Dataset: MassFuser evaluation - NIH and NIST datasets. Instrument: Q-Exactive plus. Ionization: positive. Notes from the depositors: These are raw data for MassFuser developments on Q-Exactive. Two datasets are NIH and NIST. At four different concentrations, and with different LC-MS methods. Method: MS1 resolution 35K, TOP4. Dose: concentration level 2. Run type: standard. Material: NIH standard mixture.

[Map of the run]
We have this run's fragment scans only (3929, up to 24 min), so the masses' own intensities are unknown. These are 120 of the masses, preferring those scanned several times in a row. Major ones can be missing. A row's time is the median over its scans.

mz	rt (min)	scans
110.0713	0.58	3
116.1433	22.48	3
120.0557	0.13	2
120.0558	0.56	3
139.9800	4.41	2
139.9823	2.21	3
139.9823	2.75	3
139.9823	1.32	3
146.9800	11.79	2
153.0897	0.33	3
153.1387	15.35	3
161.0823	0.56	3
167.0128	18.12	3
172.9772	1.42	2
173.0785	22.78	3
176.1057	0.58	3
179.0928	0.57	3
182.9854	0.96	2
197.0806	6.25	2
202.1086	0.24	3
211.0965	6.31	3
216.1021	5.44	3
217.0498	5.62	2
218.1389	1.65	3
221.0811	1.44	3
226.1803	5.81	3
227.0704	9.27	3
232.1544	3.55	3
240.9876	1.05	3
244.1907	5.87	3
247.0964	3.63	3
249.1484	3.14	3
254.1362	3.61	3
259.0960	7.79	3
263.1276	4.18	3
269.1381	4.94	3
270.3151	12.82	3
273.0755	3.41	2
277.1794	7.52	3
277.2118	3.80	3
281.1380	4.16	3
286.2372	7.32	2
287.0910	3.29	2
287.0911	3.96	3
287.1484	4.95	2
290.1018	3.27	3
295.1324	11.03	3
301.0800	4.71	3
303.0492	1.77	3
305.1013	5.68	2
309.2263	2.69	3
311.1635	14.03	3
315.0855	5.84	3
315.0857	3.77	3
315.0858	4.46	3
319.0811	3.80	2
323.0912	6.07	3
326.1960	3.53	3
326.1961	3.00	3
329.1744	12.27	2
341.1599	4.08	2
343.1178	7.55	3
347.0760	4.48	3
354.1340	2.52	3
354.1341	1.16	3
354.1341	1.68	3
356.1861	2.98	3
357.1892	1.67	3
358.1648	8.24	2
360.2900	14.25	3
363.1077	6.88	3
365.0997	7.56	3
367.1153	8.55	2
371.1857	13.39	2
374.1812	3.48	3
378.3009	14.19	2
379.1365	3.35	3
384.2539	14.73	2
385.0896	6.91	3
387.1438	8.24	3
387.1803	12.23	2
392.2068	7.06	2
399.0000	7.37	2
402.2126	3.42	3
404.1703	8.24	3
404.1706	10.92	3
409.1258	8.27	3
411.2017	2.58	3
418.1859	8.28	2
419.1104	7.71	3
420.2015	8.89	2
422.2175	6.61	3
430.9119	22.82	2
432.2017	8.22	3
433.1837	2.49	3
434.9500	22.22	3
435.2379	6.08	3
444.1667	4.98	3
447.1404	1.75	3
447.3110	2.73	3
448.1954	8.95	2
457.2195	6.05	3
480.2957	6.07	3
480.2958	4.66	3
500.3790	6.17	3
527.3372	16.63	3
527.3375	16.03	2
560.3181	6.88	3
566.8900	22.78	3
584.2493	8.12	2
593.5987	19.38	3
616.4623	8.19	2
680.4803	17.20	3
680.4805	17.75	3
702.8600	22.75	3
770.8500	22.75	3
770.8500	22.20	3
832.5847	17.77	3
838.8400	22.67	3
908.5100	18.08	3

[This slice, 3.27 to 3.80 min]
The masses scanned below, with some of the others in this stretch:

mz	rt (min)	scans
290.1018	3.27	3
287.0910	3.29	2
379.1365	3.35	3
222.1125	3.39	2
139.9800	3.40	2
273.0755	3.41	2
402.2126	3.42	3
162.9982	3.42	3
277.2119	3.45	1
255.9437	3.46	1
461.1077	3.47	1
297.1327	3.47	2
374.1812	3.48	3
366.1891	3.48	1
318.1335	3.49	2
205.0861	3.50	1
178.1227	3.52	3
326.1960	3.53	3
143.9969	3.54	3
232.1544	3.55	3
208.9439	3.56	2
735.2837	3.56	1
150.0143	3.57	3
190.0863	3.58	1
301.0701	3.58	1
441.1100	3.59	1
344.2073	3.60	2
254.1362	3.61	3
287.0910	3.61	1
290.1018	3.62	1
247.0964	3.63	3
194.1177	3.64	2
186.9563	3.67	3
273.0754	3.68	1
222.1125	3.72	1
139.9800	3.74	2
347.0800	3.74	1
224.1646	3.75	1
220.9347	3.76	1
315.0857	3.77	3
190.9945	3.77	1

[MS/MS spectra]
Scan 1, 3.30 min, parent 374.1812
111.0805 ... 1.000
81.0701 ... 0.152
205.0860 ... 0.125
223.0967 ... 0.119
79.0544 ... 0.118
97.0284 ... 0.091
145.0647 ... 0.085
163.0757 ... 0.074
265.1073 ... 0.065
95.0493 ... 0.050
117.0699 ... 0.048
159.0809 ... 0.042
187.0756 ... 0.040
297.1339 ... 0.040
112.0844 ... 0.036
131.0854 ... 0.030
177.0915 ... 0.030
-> C17H24O8, seen as [M+NH4]+. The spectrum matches [(E)-3-acetyloxy-7-hydroxy-6-methoxy-7-(6-oxo-2,3-dihydropyran-2-yl)hept-4-en-2-yl] acetate, COC(C=CC(OC(C)=O)C(C)OC(C)=O)C(O)C1CC=CC(=O)O1 (MSI level 2).
Peak formulas, by exact mass: 297.1339 = C15H21O6+ (loss of C2H7NO2); 265.1073 = C14H17O5+; 223.0967 = C12H15O4+ (loss of C5H13NO4); 205.0860 = C12H13O3+; 187.0756 = C12H11O2+; 177.0915 = C11H13O2+ (loss of C6H15NO6); 163.0757 = C10H11O2+; 159.0809 = C11H11O+; 145.0647 = C10H9O+; 131.0854 = C10H11+; 117.0699 = C9H9+; 111.0805 = C7H11O+; 97.0284 = C5H5O2+; 95.0493 = C6H7O+; 81.0701 = C6H9+; 79.0544 = C6H7+

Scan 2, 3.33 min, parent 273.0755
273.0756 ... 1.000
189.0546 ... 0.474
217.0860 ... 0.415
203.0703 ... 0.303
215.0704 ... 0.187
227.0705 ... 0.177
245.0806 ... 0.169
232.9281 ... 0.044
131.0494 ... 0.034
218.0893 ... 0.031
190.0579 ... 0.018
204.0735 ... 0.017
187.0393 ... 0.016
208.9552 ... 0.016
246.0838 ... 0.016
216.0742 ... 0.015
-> [M+H]+, C15H12O5, COc1ccc2ccc(=O)oc2c1C1=C(C)COC1=O, 7-methoxy-8-(3-methyl-5-oxo-2H-furan-4-yl)chromen-2-one [level 2].
Peak formulas, by exact mass: 273.0756 = C15H13O5+ (precursor); 245.0806 = C14H13O4+ (loss of CO); 227.0705 = C14H11O3+ (loss of CH2O2); 217.0860 = C13H13O3+ (loss of C2O2); 215.0704 = C13H11O3+ (loss of C2H2O2); 203.0703 = C12H11O3+ (loss of C3H2O2); 189.0546 = C11H9O3+ (loss of C4H4O2); 187.0393 = C11H7O3+ (loss of C4H6O2); 131.0494 = C9H7O+ (loss of C6H6O4)

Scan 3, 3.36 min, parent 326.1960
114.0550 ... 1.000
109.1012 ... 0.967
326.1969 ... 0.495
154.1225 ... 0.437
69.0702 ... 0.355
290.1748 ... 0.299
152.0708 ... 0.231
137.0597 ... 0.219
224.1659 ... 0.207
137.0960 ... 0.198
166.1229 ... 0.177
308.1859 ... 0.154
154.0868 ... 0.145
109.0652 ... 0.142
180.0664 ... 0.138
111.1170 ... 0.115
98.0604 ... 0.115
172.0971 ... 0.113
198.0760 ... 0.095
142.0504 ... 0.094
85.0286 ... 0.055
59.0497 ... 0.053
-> Ion formula C17H28NO5+; adduct and structure open.
Peak formulas, by exact mass: 326.1969 = C17H28NO5+ (precursor); 308.1859 = C17H26NO4+ (loss of H2O); 290.1748 = C17H24NO3+ (loss of 2 H2O); 198.0760 = C9H12NO4+ (loss of C8H16O); 180.0664 = C9H10NO3+ (loss of C8H18O2); 172.0971 = C8H14NO3+ (loss of C9H14O2); 166.1229 = C10H16NO+ (loss of C7H12O4); 154.1225 = C9H16NO+ (loss of C8H12O4); 154.0868 = C8H12NO2+ (loss of C9H16O3); 152.0708 = C8H10NO2+ (loss of C9H18O3); 142.0504 = C6H8NO3+ (loss of C11H20O2); 137.0960 = C9H13O+ (loss of C8H15NO4); 137.0597 = C8H9O2+ (loss of C9H19NO3); 114.0550 = C5H8NO2+; 111.1170 = C8H15+; 109.1012 = C8H13+; 109.0652 = C7H9O+; 98.0604 = C5H8NO+; 85.0286 = C4H5O2+; 69.0702 = C5H9+; 59.0497 = C3H7O+

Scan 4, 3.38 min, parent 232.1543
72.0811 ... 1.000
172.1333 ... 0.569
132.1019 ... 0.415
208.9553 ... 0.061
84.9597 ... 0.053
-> [M+H]+ of methyl 2-[(2-hydroxy-3-methylbutanoyl)amino]-3-methylbutanoate [IIN-based: Match] (C11H21NO4); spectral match. COC(=O)C(NC(=O)C(O)C(C)C)C(C)C.
Peak formulas, by exact mass: 172.1333 = C9H18NO2+ (loss of C2H4O2); 132.1019 = C6H14NO2+ (loss of C5H8O2); 72.0811 = C4H10N+ valine immonium

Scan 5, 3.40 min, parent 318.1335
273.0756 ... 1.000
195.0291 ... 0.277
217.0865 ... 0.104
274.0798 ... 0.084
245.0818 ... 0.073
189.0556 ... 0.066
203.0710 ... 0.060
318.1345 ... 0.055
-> Ion formula C17H20NO5+; adduct and structure open.
Peak formulas, by exact mass: 318.1345 = C17H20NO5+ (precursor); 273.0756 = C15H13O5+ (loss of C2H7N); 245.0818 = C14H13O4+ (loss of C3H7NO); 217.0865 = C13H13O3+ (loss of C4H7NO2); 203.0710 = C12H11O3+ (loss of C5H9NO2); 195.0291 = C9H7O5+ (loss of C8H13N); 189.0556 = C11H9O3+ (loss of C6H11NO2)

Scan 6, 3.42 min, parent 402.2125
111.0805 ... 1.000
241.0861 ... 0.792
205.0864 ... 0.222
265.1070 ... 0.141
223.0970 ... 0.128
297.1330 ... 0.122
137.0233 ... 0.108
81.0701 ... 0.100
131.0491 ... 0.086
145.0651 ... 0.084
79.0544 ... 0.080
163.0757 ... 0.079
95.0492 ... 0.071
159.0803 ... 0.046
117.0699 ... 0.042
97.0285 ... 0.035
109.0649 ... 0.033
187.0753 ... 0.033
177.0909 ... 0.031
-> Ion C19H32NO8+, likely [M+NH4]+ of C19H28O8; structure open.
Peak formulas, by exact mass: 297.1330 = C15H21O6+ (loss of C4H11NO2); 223.0970 = C12H15O4+ (loss of C7H17NO4); 205.0864 = C12H13O3+; 163.0757 = C10H11O2+; 159.0803 = C11H11O+; 145.0651 = C10H9O+; 137.0233 = C7H5O3+; 131.0491 = C9H7O+; 117.0699 = C9H9+; 111.0805 = C7H11O+; 95.0492 = C6H7O+; 81.0701 = C6H9+; 79.0544 = C6H7+
Structure candidates for C19H28O8 [M+NH4]+, most likely first: 0.17 CCCC(=O)OC(C=CC(OC)C(O)C1CC=CC(=O)O1)C(C)OC(C)=O (in silico); 0.03 CCCC(=O)OC(C)C(C=CC(OC)C(O)C1CC=CC(=O)O1)OC(C)=O (in silico); 0.80 not listed

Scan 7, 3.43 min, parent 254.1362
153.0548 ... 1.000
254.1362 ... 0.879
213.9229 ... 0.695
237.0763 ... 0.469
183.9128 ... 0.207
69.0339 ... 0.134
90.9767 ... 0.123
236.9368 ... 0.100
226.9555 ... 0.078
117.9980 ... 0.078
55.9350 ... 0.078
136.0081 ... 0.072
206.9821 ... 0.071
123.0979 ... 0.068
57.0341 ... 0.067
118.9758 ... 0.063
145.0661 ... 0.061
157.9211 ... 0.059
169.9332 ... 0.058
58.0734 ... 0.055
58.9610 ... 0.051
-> Comes out with scan 4, and the two masses fit one molecule, C11H21NO4, as [M+H]+ there and [M+Na]+ here. So this ion is probably C11H21NNaO4+.

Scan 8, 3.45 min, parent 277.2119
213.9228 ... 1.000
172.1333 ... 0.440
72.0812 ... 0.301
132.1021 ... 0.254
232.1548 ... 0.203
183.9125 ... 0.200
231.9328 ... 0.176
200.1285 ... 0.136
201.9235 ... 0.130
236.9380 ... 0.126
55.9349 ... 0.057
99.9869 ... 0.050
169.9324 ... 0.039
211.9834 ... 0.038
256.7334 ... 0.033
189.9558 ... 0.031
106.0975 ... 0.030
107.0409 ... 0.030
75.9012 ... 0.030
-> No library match. No formula scored well. Mass differences fit C2H7N to 232.1548. Low-mass fragments fit 172.1333 C9H18NO2+, 132.1021 C6H14NO2+, 72.0812 C4H10N+.

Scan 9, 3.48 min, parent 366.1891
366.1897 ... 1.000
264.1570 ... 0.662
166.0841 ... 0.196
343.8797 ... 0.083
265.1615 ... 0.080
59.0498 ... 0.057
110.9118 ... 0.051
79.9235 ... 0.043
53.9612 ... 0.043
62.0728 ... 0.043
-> Likely CCC=C(C)C(O)C(C)C(=O)NCC(=O)C(C)C(O)C(C)C(=O)O (C17H29NO6, [M+Na]+). Class: Hydroxy acids and derivatives.
Peak formulas, by exact mass: 366.1897 = C17H29NNaO6+ (precursor); 264.1570 = C13H23NNaO3+ (loss of C4H6O3); 166.0841 = C7H13NNaO2+; 59.0498 = C3H7O+
Structure candidates for C17H29NO6 [M+Na]+, most likely first: 0.75 CCC=C(C)C(O)C(C)C(=O)NCC(=O)C(C)C(O)C(C)C(=O)O; 0.25 not listed

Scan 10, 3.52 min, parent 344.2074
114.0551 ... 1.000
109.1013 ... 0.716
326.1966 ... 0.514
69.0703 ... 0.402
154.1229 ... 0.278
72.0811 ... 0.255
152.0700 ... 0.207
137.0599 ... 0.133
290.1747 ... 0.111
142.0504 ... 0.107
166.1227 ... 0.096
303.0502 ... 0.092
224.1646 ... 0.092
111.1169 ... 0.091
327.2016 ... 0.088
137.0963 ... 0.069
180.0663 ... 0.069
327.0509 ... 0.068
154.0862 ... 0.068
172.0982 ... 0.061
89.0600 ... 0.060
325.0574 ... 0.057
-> [M+H]+ of C17H29NO6. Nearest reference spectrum 3-hydroxy-6-[[(E)-3-hydroxy-2,4-dimethylhept-4-enoyl]amino]-2,4-dimethyl-5-oxohexanoic acid, CCC=C(C)C(O)C(C)C(=O)NCC(=O)C(C)C(O)C(C)C(=O)O; the fit is partial, so an isomer is as likely.
Peak formulas, by exact mass: 326.1966 = C17H28NO5+ (loss of H2O); 290.1747 = C17H24NO3+ (loss of 3 H2O); 224.1646 = C13H22NO2+ (loss of C4H8O4); 180.0663 = C9H10NO3+; 166.1227 = C10H16NO+ (loss of C7H14O5); 154.1229 = C9H16NO+ (loss of C8H14O5); 154.0862 = C8H12NO2+ (loss of C9H18O4); 152.0700 = C8H10NO2+ (loss of C9H20O4); 142.0504 = C6H8NO3+; 137.0963 = C9H13O+; 137.0599 = C8H9O2+; 114.0551 = C5H8NO2+; 111.1169 = C8H15+; 109.1013 = C8H13+; 89.0600 = C4H9O2+; 69.0703 = C5H9+

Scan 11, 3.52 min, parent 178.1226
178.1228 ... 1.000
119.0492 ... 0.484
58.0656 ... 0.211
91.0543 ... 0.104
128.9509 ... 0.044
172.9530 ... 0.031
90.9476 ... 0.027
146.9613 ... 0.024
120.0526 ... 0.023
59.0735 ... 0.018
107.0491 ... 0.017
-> Ion formula C11H16NO+; adduct and structure open.
Peak formulas, by exact mass: 178.1228 = C11H16NO+ (precursor); 119.0492 = C8H7O+ (loss of C3H9N); 91.0543 = C7H7+ (loss of C4H9NO); 58.0656 = C3H8N+ (loss of C8H8O)
Structure candidates for C11H16NO [M]+, most likely first: 0.18 (3-formylphenyl)methyl-trimethylazanium, C[N+](C)(C)Cc1cccc(C=O)c1; 0.18 (2-formylphenyl)methyl-trimethylazanium, C[N+](C)(C)Cc1ccccc1C=O; 0.16 trimethyl(phenacyl)azanium, C[N+](C)(C)CC(=O)c1ccccc1; 0.04 (4-formylphenyl)methyl-trimethylazanium, C[N+](C)(C)Cc1ccc(C=O)cc1; 0.44 not listed

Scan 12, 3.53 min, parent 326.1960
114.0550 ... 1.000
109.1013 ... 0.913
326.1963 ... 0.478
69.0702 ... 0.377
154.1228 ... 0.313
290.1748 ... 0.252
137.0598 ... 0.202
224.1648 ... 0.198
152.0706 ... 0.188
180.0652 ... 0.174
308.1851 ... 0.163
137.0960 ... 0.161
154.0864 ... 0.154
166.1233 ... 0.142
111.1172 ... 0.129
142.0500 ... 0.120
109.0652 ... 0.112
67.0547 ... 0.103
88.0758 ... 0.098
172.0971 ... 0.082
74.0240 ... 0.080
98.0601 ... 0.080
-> Elutes with scan 10, and together they fit one molecule, C17H29NO6, as [M+H]+ there and [M+H-H2O]+ here. So this ion is probably C17H28NO5+.
Peak formulas, by exact mass: 326.1963 = C17H28NO5+ (precursor); 308.1851 = C17H26NO4+ (loss of H2O); 290.1748 = C17H24NO3+ (loss of 2 H2O); 224.1648 = C13H22NO2+ (loss of C4H6O3); 180.0652 = C9H10NO3+ (loss of C8H18O2); 172.0971 = C8H14NO3+ (loss of C9H14O2); 166.1233 = C10H16NO+ (loss of C7H12O4); 154.1228 = C9H16NO+ (loss of C8H12O4); 154.0864 = C8H12NO2+ (loss of C9H16O3); 152.0706 = C8H10NO2+ (loss of C9H18O3); 142.0500 = C6H8NO3+ (loss of C11H20O2); 137.0960 = C9H13O+ (loss of C8H15NO4); 137.0598 = C8H9O2+ (loss of C9H19NO3); 114.0550 = C5H8NO2+; 111.1172 = C8H15+; 109.1013 = C8H13+; 109.0652 = C7H9O+; 98.0601 = C5H8NO+; 88.0758 = C4H10NO+; 74.0240 = C2H4NO2+; 69.0702 = C5H9+; 67.0547 = C5H7+

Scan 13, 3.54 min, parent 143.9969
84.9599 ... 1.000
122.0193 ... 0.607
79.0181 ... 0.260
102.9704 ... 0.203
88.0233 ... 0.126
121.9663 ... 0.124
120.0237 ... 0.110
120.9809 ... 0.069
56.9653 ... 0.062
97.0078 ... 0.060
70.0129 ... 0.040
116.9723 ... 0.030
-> Reads as inorganic or metal-containing ion. A better scan would help confirm this.

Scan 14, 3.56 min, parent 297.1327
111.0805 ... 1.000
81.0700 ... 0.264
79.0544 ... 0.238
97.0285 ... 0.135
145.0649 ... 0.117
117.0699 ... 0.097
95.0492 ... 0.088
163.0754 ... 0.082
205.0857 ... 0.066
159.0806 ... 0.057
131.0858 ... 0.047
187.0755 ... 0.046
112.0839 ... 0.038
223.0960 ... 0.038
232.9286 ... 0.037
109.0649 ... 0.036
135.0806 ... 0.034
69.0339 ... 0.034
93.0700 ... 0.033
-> Tentative composition C15H21O6+.
Peak formulas, by exact mass: 205.0857 = C12H13O3+ (loss of C3H8O3); 187.0755 = C12H11O2+; 163.0754 = C10H11O2+ (loss of C5H10O4); 159.0806 = C11H11O+ (loss of C4H10O5); 145.0649 = C10H9O+ (loss of C5H12O5); 131.0858 = C10H11+ (loss of C5H10O6); 117.0699 = C9H9+ (loss of C6H12O6); 111.0805 = C7H11O+ (loss of C8H10O5); 97.0285 = C5H5O2+; 95.0492 = C6H7O+; 81.0700 = C6H9+; 79.0544 = C6H7+

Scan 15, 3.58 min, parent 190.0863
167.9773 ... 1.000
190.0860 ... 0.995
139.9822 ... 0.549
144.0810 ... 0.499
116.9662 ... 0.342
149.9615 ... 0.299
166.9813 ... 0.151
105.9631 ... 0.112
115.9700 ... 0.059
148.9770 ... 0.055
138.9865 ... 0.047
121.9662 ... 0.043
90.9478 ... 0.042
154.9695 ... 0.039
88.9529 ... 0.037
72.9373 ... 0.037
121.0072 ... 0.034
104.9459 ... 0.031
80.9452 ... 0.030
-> Tentative composition C11H12NO2+. Some main peaks are unassigned, so the spectrum may be mixed.

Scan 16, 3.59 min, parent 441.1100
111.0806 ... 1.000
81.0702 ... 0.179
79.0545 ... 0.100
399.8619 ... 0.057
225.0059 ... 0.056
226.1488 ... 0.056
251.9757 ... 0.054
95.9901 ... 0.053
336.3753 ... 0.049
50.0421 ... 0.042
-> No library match. No formula scored well. Low-mass fragments fit 111.0806 C7H11O+, 81.0702 C6H9+, 79.0545 C6H7+.

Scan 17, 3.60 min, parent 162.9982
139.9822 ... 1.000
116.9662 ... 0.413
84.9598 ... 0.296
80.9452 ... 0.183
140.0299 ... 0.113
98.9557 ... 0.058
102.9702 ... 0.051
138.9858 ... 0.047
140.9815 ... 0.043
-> Reads as inorganic or metal-containing ion. A better scan would help confirm this.

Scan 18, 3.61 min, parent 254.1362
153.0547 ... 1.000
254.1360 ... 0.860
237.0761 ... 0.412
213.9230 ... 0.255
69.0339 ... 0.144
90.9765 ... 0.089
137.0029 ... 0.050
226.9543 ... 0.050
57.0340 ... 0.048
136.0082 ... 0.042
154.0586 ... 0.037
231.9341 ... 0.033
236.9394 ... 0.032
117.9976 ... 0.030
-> This mass peaks at the same time as that of scan 4, and together they fit one molecule, C11H21NO4, as [M+H]+ there and [M+Na]+ here. So this ion is probably C11H21NNaO4+.
Peak formulas, by exact mass: 254.1360 = C11H21NNaO4+ (precursor); 153.0547 = C8H9O3+; 69.0339 = C4H5O+ (loss of C7H16NNaO3); 57.0340 = C3H5O+ (loss of C8H16NNaO3)

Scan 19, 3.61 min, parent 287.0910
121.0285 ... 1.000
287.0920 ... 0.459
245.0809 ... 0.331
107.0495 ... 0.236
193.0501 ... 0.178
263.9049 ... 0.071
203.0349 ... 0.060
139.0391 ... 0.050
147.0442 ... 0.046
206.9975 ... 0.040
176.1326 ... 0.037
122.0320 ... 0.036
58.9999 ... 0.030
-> [M+H]+, C16H14O5, COc1c(C=CC(=O)c2ccc(O)cc2)ccc(O)c1O, licochalcone B [level 2].
Peak formulas, by exact mass: 287.0920 = C16H15O5+ (precursor); 245.0809 = C14H13O4+ (loss of C2H2O); 193.0501 = C10H9O4+ (loss of C6H6O); 147.0442 = C9H7O2+ coumaroyl acylium; 139.0391 = C7H7O3+ (loss of C9H8O2); 121.0285 = C7H5O2+ (loss of C9H10O3); 107.0495 = C7H7O+ (loss of C9H8O4)

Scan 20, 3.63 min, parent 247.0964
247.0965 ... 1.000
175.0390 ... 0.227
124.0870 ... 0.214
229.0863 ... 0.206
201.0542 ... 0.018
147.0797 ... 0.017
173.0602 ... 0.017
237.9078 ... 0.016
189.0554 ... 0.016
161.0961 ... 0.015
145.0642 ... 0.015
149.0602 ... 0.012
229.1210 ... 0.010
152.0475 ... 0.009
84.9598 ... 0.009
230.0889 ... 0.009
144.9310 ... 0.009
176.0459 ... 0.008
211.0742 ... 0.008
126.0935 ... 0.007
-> Tentatively Marmesin, CC(C)(O)C1Cc2cc3ccc(=O)oc3cc2O1 (C14H14O4, [M+H]+).
Peak formulas, by exact mass: 247.0965 = C14H15O4+ (precursor); 229.0863 = C14H13O3+ (loss of H2O); 201.0542 = C12H9O3+ (loss of C2H6O); 189.0554 = C11H9O3+ (loss of C3H6O); 175.0390 = C10H7O3+ (loss of C4H8O); 173.0602 = C11H9O2+ (loss of C3H6O2); 161.0961 = C11H13O+ (loss of C3H2O3); 149.0602 = C9H9O2+ (loss of C5H6O2); 147.0797 = C10H11O+ (loss of C4H4O3); 145.0642 = C10H9O+ (loss of C4H6O3)
Structure candidates for C14H14O4 [M+H]+, most likely first: 0.58 Marmesin, CC(C)(O)C1Cc2cc3ccc(=O)oc3cc2O1; 0.07 Aegelinol, CC1(C)Oc2cc3oc(=O)ccc3cc2CC1O; 0.03 CC1(C)Oc2ccc3oc(=O)ccc3c2CC1O; 0.32 not listed

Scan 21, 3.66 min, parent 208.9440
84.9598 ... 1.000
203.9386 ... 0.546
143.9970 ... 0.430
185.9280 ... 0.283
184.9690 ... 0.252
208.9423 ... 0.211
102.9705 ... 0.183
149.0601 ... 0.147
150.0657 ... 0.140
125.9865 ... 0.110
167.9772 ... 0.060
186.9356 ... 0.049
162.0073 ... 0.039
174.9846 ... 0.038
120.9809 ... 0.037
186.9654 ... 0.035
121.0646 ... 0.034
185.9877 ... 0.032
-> Reads as inorganic or metal-containing ion.

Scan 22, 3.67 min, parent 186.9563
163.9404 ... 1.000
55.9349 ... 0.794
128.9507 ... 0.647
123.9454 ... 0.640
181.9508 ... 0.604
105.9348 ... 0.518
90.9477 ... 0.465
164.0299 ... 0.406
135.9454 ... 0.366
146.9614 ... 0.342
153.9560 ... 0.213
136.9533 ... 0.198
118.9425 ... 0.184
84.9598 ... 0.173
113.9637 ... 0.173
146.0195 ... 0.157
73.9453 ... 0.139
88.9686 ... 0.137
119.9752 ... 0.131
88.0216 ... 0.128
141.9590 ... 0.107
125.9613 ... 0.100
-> Reads as inorganic or metal-containing ion.

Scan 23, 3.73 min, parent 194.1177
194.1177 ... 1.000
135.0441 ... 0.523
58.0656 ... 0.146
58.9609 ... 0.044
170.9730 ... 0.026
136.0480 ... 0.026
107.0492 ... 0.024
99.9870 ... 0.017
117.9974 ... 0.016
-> Tentatively (4-carboxyphenyl)methyl-trimethylazanium, C[N+](C)(C)Cc1ccc(C(=O)O)cc1 (C11H16NO2, [M]+).
Peak formulas, by exact mass: 194.1177 = C11H16NO2+ (precursor); 135.0441 = C8H7O2+ (loss of C3H9N); 107.0492 = C7H7O+ (loss of C4H9NO); 58.0656 = C3H8N+ (loss of C8H8O2)
Structure candidates for C11H16NO2 [M]+, most likely first: 0.56 (4-carboxyphenyl)methyl-trimethylazanium, C[N+](C)(C)Cc1ccc(C(=O)O)cc1; 0.06 (3-carboxyphenyl)methyl-trimethylazanium, C[N+](C)(C)Cc1cccc(C(=O)O)c1; 0.38 not listed

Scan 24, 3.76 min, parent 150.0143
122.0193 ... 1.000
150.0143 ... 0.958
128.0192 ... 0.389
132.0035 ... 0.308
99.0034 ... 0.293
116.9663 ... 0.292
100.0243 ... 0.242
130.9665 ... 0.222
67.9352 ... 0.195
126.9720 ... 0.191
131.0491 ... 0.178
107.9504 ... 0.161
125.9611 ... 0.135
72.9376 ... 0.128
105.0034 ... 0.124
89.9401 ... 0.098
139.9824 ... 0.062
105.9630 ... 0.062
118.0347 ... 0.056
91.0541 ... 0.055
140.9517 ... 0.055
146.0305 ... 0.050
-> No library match. No formula scored well. Mass differences fit H2O to 132.0035, CO to 122.0193.

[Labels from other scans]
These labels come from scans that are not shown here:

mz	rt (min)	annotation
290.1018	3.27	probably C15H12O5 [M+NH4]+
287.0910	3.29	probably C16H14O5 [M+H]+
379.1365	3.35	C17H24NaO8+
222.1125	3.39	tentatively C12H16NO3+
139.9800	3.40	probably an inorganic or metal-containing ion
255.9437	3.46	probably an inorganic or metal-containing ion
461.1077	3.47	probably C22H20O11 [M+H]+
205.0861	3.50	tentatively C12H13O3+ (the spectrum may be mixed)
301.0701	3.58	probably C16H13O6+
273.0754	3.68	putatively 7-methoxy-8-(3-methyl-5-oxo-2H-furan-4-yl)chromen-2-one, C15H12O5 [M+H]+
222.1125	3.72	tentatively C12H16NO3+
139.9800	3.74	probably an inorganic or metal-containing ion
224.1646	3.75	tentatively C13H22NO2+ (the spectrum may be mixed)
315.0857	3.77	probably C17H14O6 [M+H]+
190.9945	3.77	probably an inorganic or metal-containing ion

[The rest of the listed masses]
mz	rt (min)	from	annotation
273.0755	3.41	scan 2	putatively 7-methoxy-8-(3-methyl-5-oxo-2H-furan-4-yl)chromen-2-one, C15H12O5 [M+H]+
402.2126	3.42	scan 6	probably C19H28O8 [M+NH4]+
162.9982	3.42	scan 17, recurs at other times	probably an inorganic or metal-containing ion (perhaps background, or a peak's tail)
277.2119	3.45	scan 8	unassigned
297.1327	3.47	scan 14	tentatively C15H21O6+
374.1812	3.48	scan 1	putatively [(E)-3-acetyloxy-7-hydroxy-6-methoxy-7-(6-oxo-2,3-dihydropyran-2-yl)hept-4-en-2-yl] acetate, C17H24O8 [M+NH4]+
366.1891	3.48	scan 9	likely CCC=C(C)C(O)C(C)C(=O)NCC(=O)C(C)C(O)C(C)C(=O)O, C17H29NO6 [M+Na]+
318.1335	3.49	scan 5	C17H20NO5+
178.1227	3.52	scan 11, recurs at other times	C11H16NO+ (perhaps background, or a peak's tail)
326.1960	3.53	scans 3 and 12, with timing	probably [M+H-H2O]+ of the molecule that gives 344.2073 (C17H29NO6)
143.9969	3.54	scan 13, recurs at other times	probably an inorganic or metal-containing ion (perhaps background, or a peak's tail)
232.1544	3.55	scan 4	putatively methyl 2-[(2-hydroxy-3-methylbutanoyl)amino]-3-methylbutanoate [IIN-based: Match], C11H21NO4 [M+H]+
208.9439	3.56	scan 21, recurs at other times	probably an inorganic or metal-containing ion (perhaps background, or a peak's tail)
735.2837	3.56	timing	probably [2M+Na]+ of the molecule that gives 374.1812 (C17H24O8)
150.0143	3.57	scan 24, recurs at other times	unassigned (perhaps background, or a peak's tail)
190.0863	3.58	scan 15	tentatively C11H12NO2+ (the spectrum may be mixed)
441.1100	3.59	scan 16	unassigned
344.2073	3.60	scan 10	tentatively 3-hydroxy-6-[[(E)-3-hydroxy-2,4-dimethylhept-4-enoyl]amino]-2,4-dimethyl-5-oxohexanoic acid or an isomer, C17H29NO6 [M+H]+
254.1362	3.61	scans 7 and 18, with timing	probably [M+Na]+ of the molecule that gives 232.1544 (C11H21NO4)
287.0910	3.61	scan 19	putatively licochalcone B, C16H14O5 [M+H]+
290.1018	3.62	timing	probably [M+NH4]+ of the molecule that gives 273.0754 (C15H12O5)
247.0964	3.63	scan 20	tentatively Marmesin, C14H14O4 [M+H]+
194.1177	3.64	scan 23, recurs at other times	tentatively (4-carboxyphenyl)methyl-trimethylazanium, C11H16NO2 [M]+, usually a lab contaminant (perhaps background, or a peak's tail)
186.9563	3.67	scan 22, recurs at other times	probably an inorganic or metal-containing ion (perhaps background, or a peak's tail)
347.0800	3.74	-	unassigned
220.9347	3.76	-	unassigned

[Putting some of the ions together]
- At 3.48 min, 2 masses probably come from one molecule, putatively [(E)-3-acetyloxy-7-hydroxy-6-methoxy-7-(6-oxo-2,3-dihydropyran-2-yl)hept-4-en-2-yl] acetate (C17H24O8): 374.1812 [M+NH4]+ and 735.2837 [2M+Na]+.
- At 3.55 min, 2 masses probably come from one molecule, putatively methyl 2-[(2-hydroxy-3-methylbutanoyl)amino]-3-methylbutanoate [IIN-based: Match] (C11H21NO4): 232.1544 [M+H]+ and 254.1362 [M+Na]+.
- At 3.60 min, 2 masses probably come from one molecule, tentatively 3-hydroxy-6-[[(E)-3-hydroxy-2,4-dimethylhept-4-enoyl]amino]-2,4-dimethyl-5-oxohexanoic acid or an isomer (C17H29NO6): 344.2073 [M+H]+ and 326.1960 [M+H-H2O]+.
- At 3.68 min, 2 masses probably come from one molecule, putatively 7-methoxy-8-(3-methyl-5-oxo-2H-furan-4-yl)chromen-2-one (C15H12O5): 273.0754 [M+H]+ and 290.1018 [M+NH4]+.